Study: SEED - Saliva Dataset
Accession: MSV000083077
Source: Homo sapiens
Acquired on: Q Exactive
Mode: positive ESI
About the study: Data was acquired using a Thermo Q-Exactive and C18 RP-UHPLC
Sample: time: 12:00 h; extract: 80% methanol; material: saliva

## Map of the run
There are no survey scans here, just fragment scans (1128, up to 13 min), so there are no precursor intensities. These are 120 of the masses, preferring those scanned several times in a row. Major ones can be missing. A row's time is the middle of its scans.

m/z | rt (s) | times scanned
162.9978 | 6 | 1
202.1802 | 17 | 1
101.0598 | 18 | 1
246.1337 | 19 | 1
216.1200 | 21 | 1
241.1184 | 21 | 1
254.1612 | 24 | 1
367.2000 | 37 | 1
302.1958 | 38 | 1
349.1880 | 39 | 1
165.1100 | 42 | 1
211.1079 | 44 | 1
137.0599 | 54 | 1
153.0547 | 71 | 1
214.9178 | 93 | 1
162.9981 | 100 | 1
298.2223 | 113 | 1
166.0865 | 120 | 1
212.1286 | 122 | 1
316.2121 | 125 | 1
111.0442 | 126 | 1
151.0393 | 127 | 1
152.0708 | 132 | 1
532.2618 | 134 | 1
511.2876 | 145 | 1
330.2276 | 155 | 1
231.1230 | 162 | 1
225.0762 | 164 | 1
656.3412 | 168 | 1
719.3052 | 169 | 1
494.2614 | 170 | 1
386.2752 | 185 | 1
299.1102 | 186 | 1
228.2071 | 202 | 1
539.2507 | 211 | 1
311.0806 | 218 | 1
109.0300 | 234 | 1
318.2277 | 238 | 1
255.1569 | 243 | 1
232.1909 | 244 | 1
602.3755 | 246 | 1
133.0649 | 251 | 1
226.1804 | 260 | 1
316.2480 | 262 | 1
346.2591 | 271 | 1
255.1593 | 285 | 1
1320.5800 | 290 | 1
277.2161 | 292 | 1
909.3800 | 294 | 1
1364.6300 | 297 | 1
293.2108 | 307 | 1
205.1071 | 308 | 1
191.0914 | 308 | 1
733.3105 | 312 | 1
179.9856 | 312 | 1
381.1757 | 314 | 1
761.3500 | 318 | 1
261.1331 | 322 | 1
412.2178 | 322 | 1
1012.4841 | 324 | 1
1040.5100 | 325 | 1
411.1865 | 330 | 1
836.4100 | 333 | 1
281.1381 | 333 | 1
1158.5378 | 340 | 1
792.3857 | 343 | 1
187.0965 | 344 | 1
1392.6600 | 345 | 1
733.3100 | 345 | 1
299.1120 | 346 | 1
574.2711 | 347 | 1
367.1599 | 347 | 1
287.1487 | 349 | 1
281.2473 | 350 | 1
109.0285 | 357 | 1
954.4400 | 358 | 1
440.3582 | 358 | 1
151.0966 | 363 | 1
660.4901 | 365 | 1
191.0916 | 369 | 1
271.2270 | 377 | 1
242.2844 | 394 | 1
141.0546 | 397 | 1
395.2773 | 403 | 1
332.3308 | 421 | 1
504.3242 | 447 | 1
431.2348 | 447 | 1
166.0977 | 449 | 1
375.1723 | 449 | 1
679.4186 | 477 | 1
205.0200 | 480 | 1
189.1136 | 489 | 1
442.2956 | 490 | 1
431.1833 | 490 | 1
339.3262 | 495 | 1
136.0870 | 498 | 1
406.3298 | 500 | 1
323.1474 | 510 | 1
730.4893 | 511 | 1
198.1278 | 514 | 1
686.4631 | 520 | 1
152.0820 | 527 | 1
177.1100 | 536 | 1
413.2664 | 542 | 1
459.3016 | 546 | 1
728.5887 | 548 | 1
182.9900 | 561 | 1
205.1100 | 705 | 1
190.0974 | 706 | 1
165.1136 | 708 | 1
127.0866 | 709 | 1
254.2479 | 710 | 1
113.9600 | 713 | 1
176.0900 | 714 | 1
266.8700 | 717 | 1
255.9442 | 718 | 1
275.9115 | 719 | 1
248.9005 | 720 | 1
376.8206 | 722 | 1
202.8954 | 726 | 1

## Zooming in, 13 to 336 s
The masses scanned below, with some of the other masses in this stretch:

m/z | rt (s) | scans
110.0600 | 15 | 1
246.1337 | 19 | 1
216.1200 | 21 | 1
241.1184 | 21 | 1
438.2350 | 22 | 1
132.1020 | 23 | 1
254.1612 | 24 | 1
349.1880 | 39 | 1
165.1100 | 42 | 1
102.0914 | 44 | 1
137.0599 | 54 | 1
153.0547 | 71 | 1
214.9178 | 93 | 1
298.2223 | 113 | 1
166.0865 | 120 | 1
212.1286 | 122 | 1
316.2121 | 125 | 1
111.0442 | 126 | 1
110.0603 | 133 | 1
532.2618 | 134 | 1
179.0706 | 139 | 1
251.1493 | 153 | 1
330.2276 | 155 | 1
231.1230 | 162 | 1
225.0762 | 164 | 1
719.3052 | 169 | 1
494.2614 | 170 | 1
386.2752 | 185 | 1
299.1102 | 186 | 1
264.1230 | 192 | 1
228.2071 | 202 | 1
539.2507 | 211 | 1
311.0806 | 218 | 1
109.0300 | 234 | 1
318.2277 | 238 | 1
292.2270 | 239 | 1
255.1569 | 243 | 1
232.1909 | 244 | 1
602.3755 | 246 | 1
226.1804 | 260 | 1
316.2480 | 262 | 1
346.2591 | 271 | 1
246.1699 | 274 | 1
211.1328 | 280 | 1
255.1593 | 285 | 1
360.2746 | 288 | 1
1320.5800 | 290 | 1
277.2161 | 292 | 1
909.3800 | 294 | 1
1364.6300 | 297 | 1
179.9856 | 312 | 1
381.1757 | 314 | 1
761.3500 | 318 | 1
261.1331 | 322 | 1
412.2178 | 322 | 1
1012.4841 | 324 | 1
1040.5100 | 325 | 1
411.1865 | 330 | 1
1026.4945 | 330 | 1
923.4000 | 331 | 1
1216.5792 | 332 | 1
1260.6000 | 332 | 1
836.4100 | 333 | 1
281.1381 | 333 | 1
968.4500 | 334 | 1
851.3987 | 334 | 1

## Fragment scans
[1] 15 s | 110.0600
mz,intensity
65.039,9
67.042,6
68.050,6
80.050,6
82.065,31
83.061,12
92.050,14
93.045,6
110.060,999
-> The ion is C6H8NO+. Estimated probability 1.00.
Peaks: 110.060: C6H8NO+ precursor; 92.050: C6H6N+ (H2O lost); 82.065: C5H8N+ (CO lost); 80.050: C5H6N+ (CH2O lost); 68.050: C4H6N+ (C2H2O lost); 65.039: C5H5+ (CH3NO lost)

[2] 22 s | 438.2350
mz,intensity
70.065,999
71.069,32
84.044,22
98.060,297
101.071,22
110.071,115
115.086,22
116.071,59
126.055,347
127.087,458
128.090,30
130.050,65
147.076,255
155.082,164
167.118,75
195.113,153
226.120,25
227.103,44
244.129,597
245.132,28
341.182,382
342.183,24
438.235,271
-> Likely formula C20H31N5O6 ([M+H]+, ion C20H32N5O6+). Estimated probability 0.99. Class: Polypeptides.
Peaks: 438.235: C20H32N5O6+ precursor; 341.182: C15H25N4O5+ (C5H7NO lost); 244.129: C10H18N3O4+ (C10H14N2O2 lost); 227.103: C10H15N2O4+; 195.113: C10H15N2O2+; 167.118: C9H15N2O+; 155.082: C7H11N2O2+; 147.076: C5H11N2O3+; 130.050: C5H8NO3+; 127.087: C6H11N2O+; 126.055: C6H8NO2+; 116.071: C5H10NO2+; 110.071: C5H8N3+; 98.060: C5H8NO+; 70.065: C4H8N+
Chance of each structure for C20H31N5O6 [M+H]+: NC(=O)CCC(NC(=O)C1CCCN1C(=O)C1CCCN1C(=O)C1CCCN1)C(=O)O (in silico) 22%; other 78%

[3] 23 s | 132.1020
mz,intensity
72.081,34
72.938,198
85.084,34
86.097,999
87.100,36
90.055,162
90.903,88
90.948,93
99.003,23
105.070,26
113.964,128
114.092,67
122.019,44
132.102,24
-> Likely formula C6H13NO2 ([M+H]+, ion C6H14NO2+). Estimated probability 0.97. Class: Carboxylic acids and derivatives.
Peaks: 132.102: C6H14NO2+ precursor; 114.092: C6H12NO+ (H2O lost); 90.055: C3H8NO2+ (C3H6 lost); 86.097: C5H12N+ (CH2O2 lost)
Chance of each structure for C6H13NO2 [M+H]+: Leucine, CC(C)CC(N)C(=O)O 14%; Isoleucine, CCC(C)C(N)C(=O)O 12%; Norleucine, CCCCC(N)C(=O)O 5%; other 69%

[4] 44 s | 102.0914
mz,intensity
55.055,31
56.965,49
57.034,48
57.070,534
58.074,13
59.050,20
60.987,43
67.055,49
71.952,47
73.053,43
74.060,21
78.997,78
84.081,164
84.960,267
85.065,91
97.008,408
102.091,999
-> The ion is C5H12NO+. Estimated probability 1.00.
Peaks: 102.091: C5H12NO+ precursor; 85.065: C5H9O+ (NH3 lost); 84.081: C5H10N+ (H2O lost); 67.055: C5H7+ (H2O + NH3 lost); 57.070: C4H9+ (CH3NO lost); 57.034: C3H5O+ (C2H7N lost); 55.055: C4H7+ (CH5NO lost)

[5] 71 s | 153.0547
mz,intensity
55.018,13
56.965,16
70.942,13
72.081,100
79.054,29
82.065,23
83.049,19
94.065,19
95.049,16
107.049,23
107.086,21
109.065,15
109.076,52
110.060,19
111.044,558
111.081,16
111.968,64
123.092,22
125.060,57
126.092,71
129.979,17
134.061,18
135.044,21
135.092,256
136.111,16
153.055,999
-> The ion is C8H9O3+. Estimated probability 0.99.
Peaks: 153.055: C8H9O3+ precursor; 125.060: C7H9O2+ (CO lost); 111.044: C6H7O2+ (C2H2O lost); 107.049: C7H7O+ (CH2O2 lost); 79.054: C6H7+ (C2H2O3 lost)

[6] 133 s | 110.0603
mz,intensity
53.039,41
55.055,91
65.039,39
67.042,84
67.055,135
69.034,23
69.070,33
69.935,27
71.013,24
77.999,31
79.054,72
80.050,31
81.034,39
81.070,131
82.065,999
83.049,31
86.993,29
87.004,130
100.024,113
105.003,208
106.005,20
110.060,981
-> The ion is C6H8NO+. May be an in-source fragment. Estimated probability 1.00.
Peaks: 110.060: C6H8NO+ precursor; 82.065: C5H8N+ (CO lost); 67.055: C5H7+ (HNCO lost); 55.055: C4H7+ (C2HNO lost); 53.039: C4H5+ (C2H3NO lost)

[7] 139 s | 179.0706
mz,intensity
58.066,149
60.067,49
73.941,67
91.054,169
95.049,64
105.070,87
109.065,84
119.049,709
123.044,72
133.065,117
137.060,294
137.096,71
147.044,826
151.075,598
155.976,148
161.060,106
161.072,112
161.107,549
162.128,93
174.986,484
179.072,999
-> The ion is C10H11O3+. Estimated probability 1.00.
Peaks: 179.072: C10H11O3+ precursor; 161.060: C10H9O2+ (H2O lost); 151.075: C9H11O2+ (CO lost); 147.044: C9H7O2+ (CH4O lost); 137.060: C8H9O2+ (C2H2O lost); 133.065: C9H9O+ (CH2O2 lost); 123.044: C7H7O2+ (C3H4O lost); 119.049: C8H7O+ (C2H4O2 lost); 109.065: C7H9O+ (C3H2O2 lost); 105.070: C8H9+ (C2H2O3 lost); 95.049: C6H7O+ (C4H4O2 lost); 91.054: C7H7+ (C3H4O3 lost)

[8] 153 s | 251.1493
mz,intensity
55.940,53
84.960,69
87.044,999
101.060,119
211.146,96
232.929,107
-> Likely formula C11H22O6 ([M+H]+, ion C11H23O6+). Estimated probability 0.95.
Peaks: 101.060: C5H9O2+ (C6H14O4 lost); 87.044: C4H7O2+ (C7H16O4 lost)

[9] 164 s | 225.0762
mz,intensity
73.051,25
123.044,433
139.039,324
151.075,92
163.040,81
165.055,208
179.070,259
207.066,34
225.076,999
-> Likely formula C11H12O5 ([M+H]+, ion C11H13O5+). Estimated probability 0.86.
Peaks: 225.076: C11H13O5+ precursor; 207.066: C11H11O4+ (H2O lost); 179.070: C10H11O3+ (CH2O2 lost); 165.055: C9H9O3+ (C2H4O2 lost); 163.040: C9H7O3+ (C2H6O2 lost); 151.075: C9H11O2+ (C2H2O3 lost); 139.039: C7H7O3+ (C4H6O2 lost); 123.044: C7H7O2+ (C4H6O3 lost)

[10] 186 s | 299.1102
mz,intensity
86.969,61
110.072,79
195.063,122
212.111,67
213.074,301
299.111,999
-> The ion is C12H20NaO7+. Estimated probability 0.96.
Peaks: 299.111: C12H20NaO7+ precursor; 213.074: C8H14NaO5+ (C4H6O2 lost); 195.063: C8H12NaO4+ (C4H8O3 lost)

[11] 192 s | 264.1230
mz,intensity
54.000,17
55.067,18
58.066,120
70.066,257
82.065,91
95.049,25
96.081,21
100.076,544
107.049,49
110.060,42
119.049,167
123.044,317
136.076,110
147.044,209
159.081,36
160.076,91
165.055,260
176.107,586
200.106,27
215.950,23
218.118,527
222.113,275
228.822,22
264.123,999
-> Likely formula C14H17NO4 ([M+H]+, ion C14H18NO4+). Estimated probability 0.99. Class: Carboxylic acids and derivatives.
Peaks: 264.123: C14H18NO4+ precursor; 222.113: C12H16NO3+ (C2H2O lost); 218.118: C13H16NO2+ (CH2O2 lost); 200.106: C13H14NO+ (CH2O2 + H2O lost); 176.107: C11H14NO+ (C3H4O3 lost); 165.055: C9H9O3+ (C5H9NO lost); 160.076: C10H10NO+ (C4H8O3 lost); 159.081: C11H11O+ (C3H7NO3 lost); 147.044: C9H7O2+ (C5H11NO2 lost); 136.076: C8H10NO+ (C6H8O3 lost); 123.044: C7H7O2+ (C7H11NO2 lost); 119.049: C8H7O+ (C6H11NO3 lost); 110.060: C6H8NO+ (C8H10O3 lost); 107.049: C7H7O+ (C7H11NO3 lost); 100.076: C5H10NO+ (C9H8O3 lost); 95.049: C6H7O+ (C8H11NO3 lost); 82.065: C5H8N+ (C9H10O4 lost); 70.066: C4H8N+ (C10H10O4 lost); 58.066: C3H8N+
Chance of each structure for C14H17NO4 [M+H]+: CC(=O)C=C(C)NC(Cc1ccc(O)cc1)C(=O)O (in silico) 11%; other 89%

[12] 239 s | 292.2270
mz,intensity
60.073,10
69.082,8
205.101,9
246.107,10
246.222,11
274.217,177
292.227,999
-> The ion is C18H30NO2+. Estimated probability 0.96.
Peaks: 292.227: C18H30NO2+ precursor; 274.217: C18H28NO+ (H2O lost); 246.222: C17H28N+ (CH2O2 lost)
Chance of each structure: CC12CCC3C(CCC4C(=O)NCCC43C)C1CCC2O as [M+H]+ 11%; CC12CCC3C(CCC45CC34CCC5=O)C1CCC2O as [M+NH4]+ 5%; CC12CCC3C(CCC4NC(=O)CCC43C)C1CCC2O as [M+H]+ 5%; other 79%

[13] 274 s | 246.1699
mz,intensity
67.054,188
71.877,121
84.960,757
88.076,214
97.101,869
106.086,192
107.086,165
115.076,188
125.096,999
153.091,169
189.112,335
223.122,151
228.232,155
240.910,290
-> The ion is C12H24NO4+. Estimated probability 0.99.
Peaks: 189.112: C9H17O4+ (C3H7N lost); 153.091: C9H13O2+; 125.096: C8H13O+ (C4H11NO3 lost); 115.076: C6H11O2+ (C6H13NO2 lost); 107.086: C8H11+; 97.101: C7H13+ (C5H11NO4 lost); 67.054: C5H7+ (C7H17NO4 lost)

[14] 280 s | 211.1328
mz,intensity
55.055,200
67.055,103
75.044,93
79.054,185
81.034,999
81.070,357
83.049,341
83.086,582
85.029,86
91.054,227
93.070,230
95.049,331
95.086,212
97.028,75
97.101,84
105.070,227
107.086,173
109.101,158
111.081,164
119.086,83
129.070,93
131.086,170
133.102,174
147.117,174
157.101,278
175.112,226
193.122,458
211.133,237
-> Level 3: related to the [M+H-H2O]+ ion of Brassylic acid, O=C(O)CCCCCCCCCCCC(=O)O, with -CH4 (-16.0313 Da). Ion formula C12H19O3+. The link is tentative.
Peaks: 211.133: C12H19O3+ precursor; 193.122: C12H17O2+ (H2O lost); 175.112: C12H15O+ (2 H2O lost); 157.101: C12H13+ (3 H2O lost); 147.117: C11H15+ (CH2O2 + H2O lost); 133.102: C10H13+ (C2H6O3 lost); 131.086: C10H11+; 129.070: C10H9+; 119.086: C9H11+ (C3H8O3 lost); 111.081: C7H11O+ (C5H8O2 lost); 109.101: C8H13+ (C4H6O3 lost); 107.086: C8H11+ (C4H8O3 lost); 105.070: C8H9+ (C4H10O3 lost); 97.101: C7H13+ (C5H6O3 lost); 95.086: C7H11+ (C5H8O3 lost); 95.049: C6H7O+ (C6H12O2 lost); 93.070: C7H9+ (C5H10O3 lost); 91.054: C7H7+ (C5H12O3 lost); 85.029: C4H5O2+ (C8H14O lost); 83.086: C6H11+ (C6H8O3 lost); 83.049: C5H7O+ (C7H12O2 lost); 81.070: C6H9+ (C6H10O3 lost); 81.034: C5H5O+ (C7H14O2 lost); 79.054: C6H7+ (C6H12O3 lost); 67.055: C5H7+ (C7H12O3 lost)

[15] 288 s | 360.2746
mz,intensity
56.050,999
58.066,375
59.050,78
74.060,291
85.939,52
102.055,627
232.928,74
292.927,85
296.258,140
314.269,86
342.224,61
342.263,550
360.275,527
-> Likely formula C19H37NO5 ([M+H]+, ion C19H38NO5+). Estimated probability 0.92. Class: Carboxylic acids and derivatives.
Peaks: 360.275: C19H38NO5+ precursor; 314.269: C18H36NO3+ (CH2O2 lost); 296.258: C18H34NO2+ (CH2O2 + H2O lost); 102.055: C4H8NO2+; 74.060: C3H8NO+; 59.050: C3H7O+; 58.066: C3H8N+; 56.050: C3H6N+

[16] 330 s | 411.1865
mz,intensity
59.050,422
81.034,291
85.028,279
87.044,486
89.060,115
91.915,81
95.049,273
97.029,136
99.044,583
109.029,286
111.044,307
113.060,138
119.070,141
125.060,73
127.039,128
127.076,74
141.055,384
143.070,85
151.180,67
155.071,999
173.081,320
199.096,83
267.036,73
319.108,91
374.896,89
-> Ion formula probably C17H31O11+. Estimated probability 0.79.
Peaks: 267.036: C8H11O10+ (C9H20O lost); 199.096: C10H15O4+; 173.081: C8H13O4+; 155.071: C8H11O3+; 143.070: C7H11O3+; 141.055: C7H9O3+; 127.076: C7H11O2+; 127.039: C6H7O3+; 125.060: C7H9O2+; 119.070: C5H11O3+; 113.060: C6H9O2+; 111.044: C6H7O2+; 109.029: C6H5O2+; 99.044: C5H7O2+; 97.029: C5H5O2+; 95.049: C6H7O+; 89.060: C4H9O2+; 87.044: C4H7O2+; 85.028: C4H5O2+; 81.034: C5H5O+; 59.050: C3H7O+

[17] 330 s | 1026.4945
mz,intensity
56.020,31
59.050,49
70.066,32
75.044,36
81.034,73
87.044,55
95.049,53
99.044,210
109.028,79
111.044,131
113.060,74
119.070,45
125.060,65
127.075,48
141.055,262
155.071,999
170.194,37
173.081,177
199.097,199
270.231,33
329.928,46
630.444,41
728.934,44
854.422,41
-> Low-mass fragments fit 155.071 C8H11O3+, 141.055 C7H9O3+, 113.060 C6H9O2+, 111.044 C6H7O2+, 109.028 C6H5O2+, 99.044 C5H7O2+, 95.049 C6H7O+, 87.044 C4H7O2+, 81.034 C5H5O+.

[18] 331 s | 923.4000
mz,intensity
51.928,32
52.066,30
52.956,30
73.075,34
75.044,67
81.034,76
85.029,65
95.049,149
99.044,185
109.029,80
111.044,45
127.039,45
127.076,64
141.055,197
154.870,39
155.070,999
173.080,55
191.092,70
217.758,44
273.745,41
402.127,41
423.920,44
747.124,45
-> Low-mass fragments fit 155.070 C8H11O3+, 141.055 C7H9O3+, 127.076 C7H11O2+, 109.029 C6H5O2+, 99.044 C5H7O2+, 95.049 C6H7O+, 85.029 C4H5O2+, 81.034 C5H5O+, 75.044 C3H7O2+.

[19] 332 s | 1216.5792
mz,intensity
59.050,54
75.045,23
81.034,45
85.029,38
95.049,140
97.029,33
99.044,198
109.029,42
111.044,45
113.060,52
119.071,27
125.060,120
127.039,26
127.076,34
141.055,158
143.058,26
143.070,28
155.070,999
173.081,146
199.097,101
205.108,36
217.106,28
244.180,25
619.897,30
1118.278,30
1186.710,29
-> Low-mass fragments fit 155.070 C8H11O3+, 141.055 C7H9O3+, 125.060 C7H9O2+, 113.060 C6H9O2+, 99.044 C5H7O2+, 95.049 C6H7O+, 59.050 C3H7O+.

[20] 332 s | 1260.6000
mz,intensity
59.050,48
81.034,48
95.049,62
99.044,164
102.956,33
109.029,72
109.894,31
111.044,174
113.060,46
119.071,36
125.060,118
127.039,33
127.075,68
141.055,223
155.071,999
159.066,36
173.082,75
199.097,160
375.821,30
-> Low-mass fragments fit 155.071 C8H11O3+, 141.055 C7H9O3+, 127.075 C7H11O2+, 125.060 C7H9O2+, 111.044 C6H7O2+, 109.029 C6H5O2+, 99.044 C5H7O2+, 95.049 C6H7O+.

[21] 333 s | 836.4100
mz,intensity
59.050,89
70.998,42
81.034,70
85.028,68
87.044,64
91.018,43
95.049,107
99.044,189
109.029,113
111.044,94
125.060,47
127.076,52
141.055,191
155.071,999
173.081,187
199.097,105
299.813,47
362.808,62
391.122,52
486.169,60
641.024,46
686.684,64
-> Low-mass fragments fit 155.071 C8H11O3+, 141.055 C7H9O3+, 127.076 C7H11O2+, 111.044 C6H7O2+, 109.029 C6H5O2+, 87.044 C4H7O2+, 85.028 C4H5O2+, 81.034 C5H5O+, 59.050 C3H7O+.

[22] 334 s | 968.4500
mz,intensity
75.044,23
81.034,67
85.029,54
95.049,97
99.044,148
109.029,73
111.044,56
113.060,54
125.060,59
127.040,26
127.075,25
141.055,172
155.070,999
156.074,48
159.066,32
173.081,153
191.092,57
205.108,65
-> Low-mass fragments fit 155.070 C8H11O3+, 141.055 C7H9O3+, 125.060 C7H9O2+, 113.060 C6H9O2+, 111.044 C6H7O2+, 109.029 C6H5O2+, 99.044 C5H7O2+, 95.049 C6H7O+, 85.029 C4H5O2+, 81.034 C5H5O+.

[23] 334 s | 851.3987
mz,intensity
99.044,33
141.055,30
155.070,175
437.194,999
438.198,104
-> The ion is C48H60NaO12+. Estimated probability 0.92. Class: Steroids and steroid derivatives.
Peaks: 437.194: C24H30NaO6+; 155.070: C8H11O3+

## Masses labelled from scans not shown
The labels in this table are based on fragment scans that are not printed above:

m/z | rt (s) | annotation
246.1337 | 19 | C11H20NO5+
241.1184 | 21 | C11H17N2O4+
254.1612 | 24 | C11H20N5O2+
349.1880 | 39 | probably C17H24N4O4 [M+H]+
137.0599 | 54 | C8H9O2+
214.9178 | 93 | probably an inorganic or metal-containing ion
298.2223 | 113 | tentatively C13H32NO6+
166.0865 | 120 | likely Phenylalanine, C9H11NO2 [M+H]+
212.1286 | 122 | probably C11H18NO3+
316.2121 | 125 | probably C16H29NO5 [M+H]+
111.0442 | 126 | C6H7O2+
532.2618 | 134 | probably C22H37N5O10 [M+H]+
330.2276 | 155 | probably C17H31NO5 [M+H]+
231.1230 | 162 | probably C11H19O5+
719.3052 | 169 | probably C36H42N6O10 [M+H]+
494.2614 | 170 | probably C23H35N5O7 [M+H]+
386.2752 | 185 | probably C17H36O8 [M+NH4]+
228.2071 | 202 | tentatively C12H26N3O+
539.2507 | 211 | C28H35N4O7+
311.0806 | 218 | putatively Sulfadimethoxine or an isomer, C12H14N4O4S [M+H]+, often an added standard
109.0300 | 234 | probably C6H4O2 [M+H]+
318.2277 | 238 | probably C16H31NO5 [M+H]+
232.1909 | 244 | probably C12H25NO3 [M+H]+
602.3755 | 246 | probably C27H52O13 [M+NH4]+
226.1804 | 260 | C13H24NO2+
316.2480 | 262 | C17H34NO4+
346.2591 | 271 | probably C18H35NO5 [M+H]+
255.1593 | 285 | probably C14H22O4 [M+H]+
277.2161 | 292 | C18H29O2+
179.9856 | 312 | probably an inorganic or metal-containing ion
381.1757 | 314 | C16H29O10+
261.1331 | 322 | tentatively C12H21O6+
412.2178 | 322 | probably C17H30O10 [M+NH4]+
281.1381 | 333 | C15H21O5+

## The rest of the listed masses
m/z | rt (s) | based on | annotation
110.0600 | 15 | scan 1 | C6H8NO+
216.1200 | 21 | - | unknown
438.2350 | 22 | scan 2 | probably C20H31N5O6 [M+H]+
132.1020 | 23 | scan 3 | probably C6H13NO2 [M+H]+
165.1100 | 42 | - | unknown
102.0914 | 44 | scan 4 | C5H12NO+
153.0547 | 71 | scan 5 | C8H9O3+
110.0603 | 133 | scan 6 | C6H8NO+
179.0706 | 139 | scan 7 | C10H11O3+
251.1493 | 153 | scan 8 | probably C11H22O6 [M+H]+
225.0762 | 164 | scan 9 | probably C11H12O5 [M+H]+
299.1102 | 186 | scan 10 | C12H20NaO7+
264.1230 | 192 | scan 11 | probably C14H17NO4 [M+H]+
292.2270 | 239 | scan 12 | C18H30NO2+
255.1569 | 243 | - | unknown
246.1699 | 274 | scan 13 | C12H24NO4+
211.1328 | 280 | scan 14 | C12H19O3+
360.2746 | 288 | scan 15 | probably C19H37NO5 [M+H]+
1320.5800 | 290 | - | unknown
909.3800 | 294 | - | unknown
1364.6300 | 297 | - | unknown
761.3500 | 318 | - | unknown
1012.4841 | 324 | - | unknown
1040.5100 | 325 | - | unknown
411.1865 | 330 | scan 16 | tentatively C17H31O11+
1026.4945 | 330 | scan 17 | unknown
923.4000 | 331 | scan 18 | unknown
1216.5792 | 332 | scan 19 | unknown
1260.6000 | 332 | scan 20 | unknown
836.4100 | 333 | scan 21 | unknown
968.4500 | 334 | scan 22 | unknown
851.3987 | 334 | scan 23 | C48H60NaO12+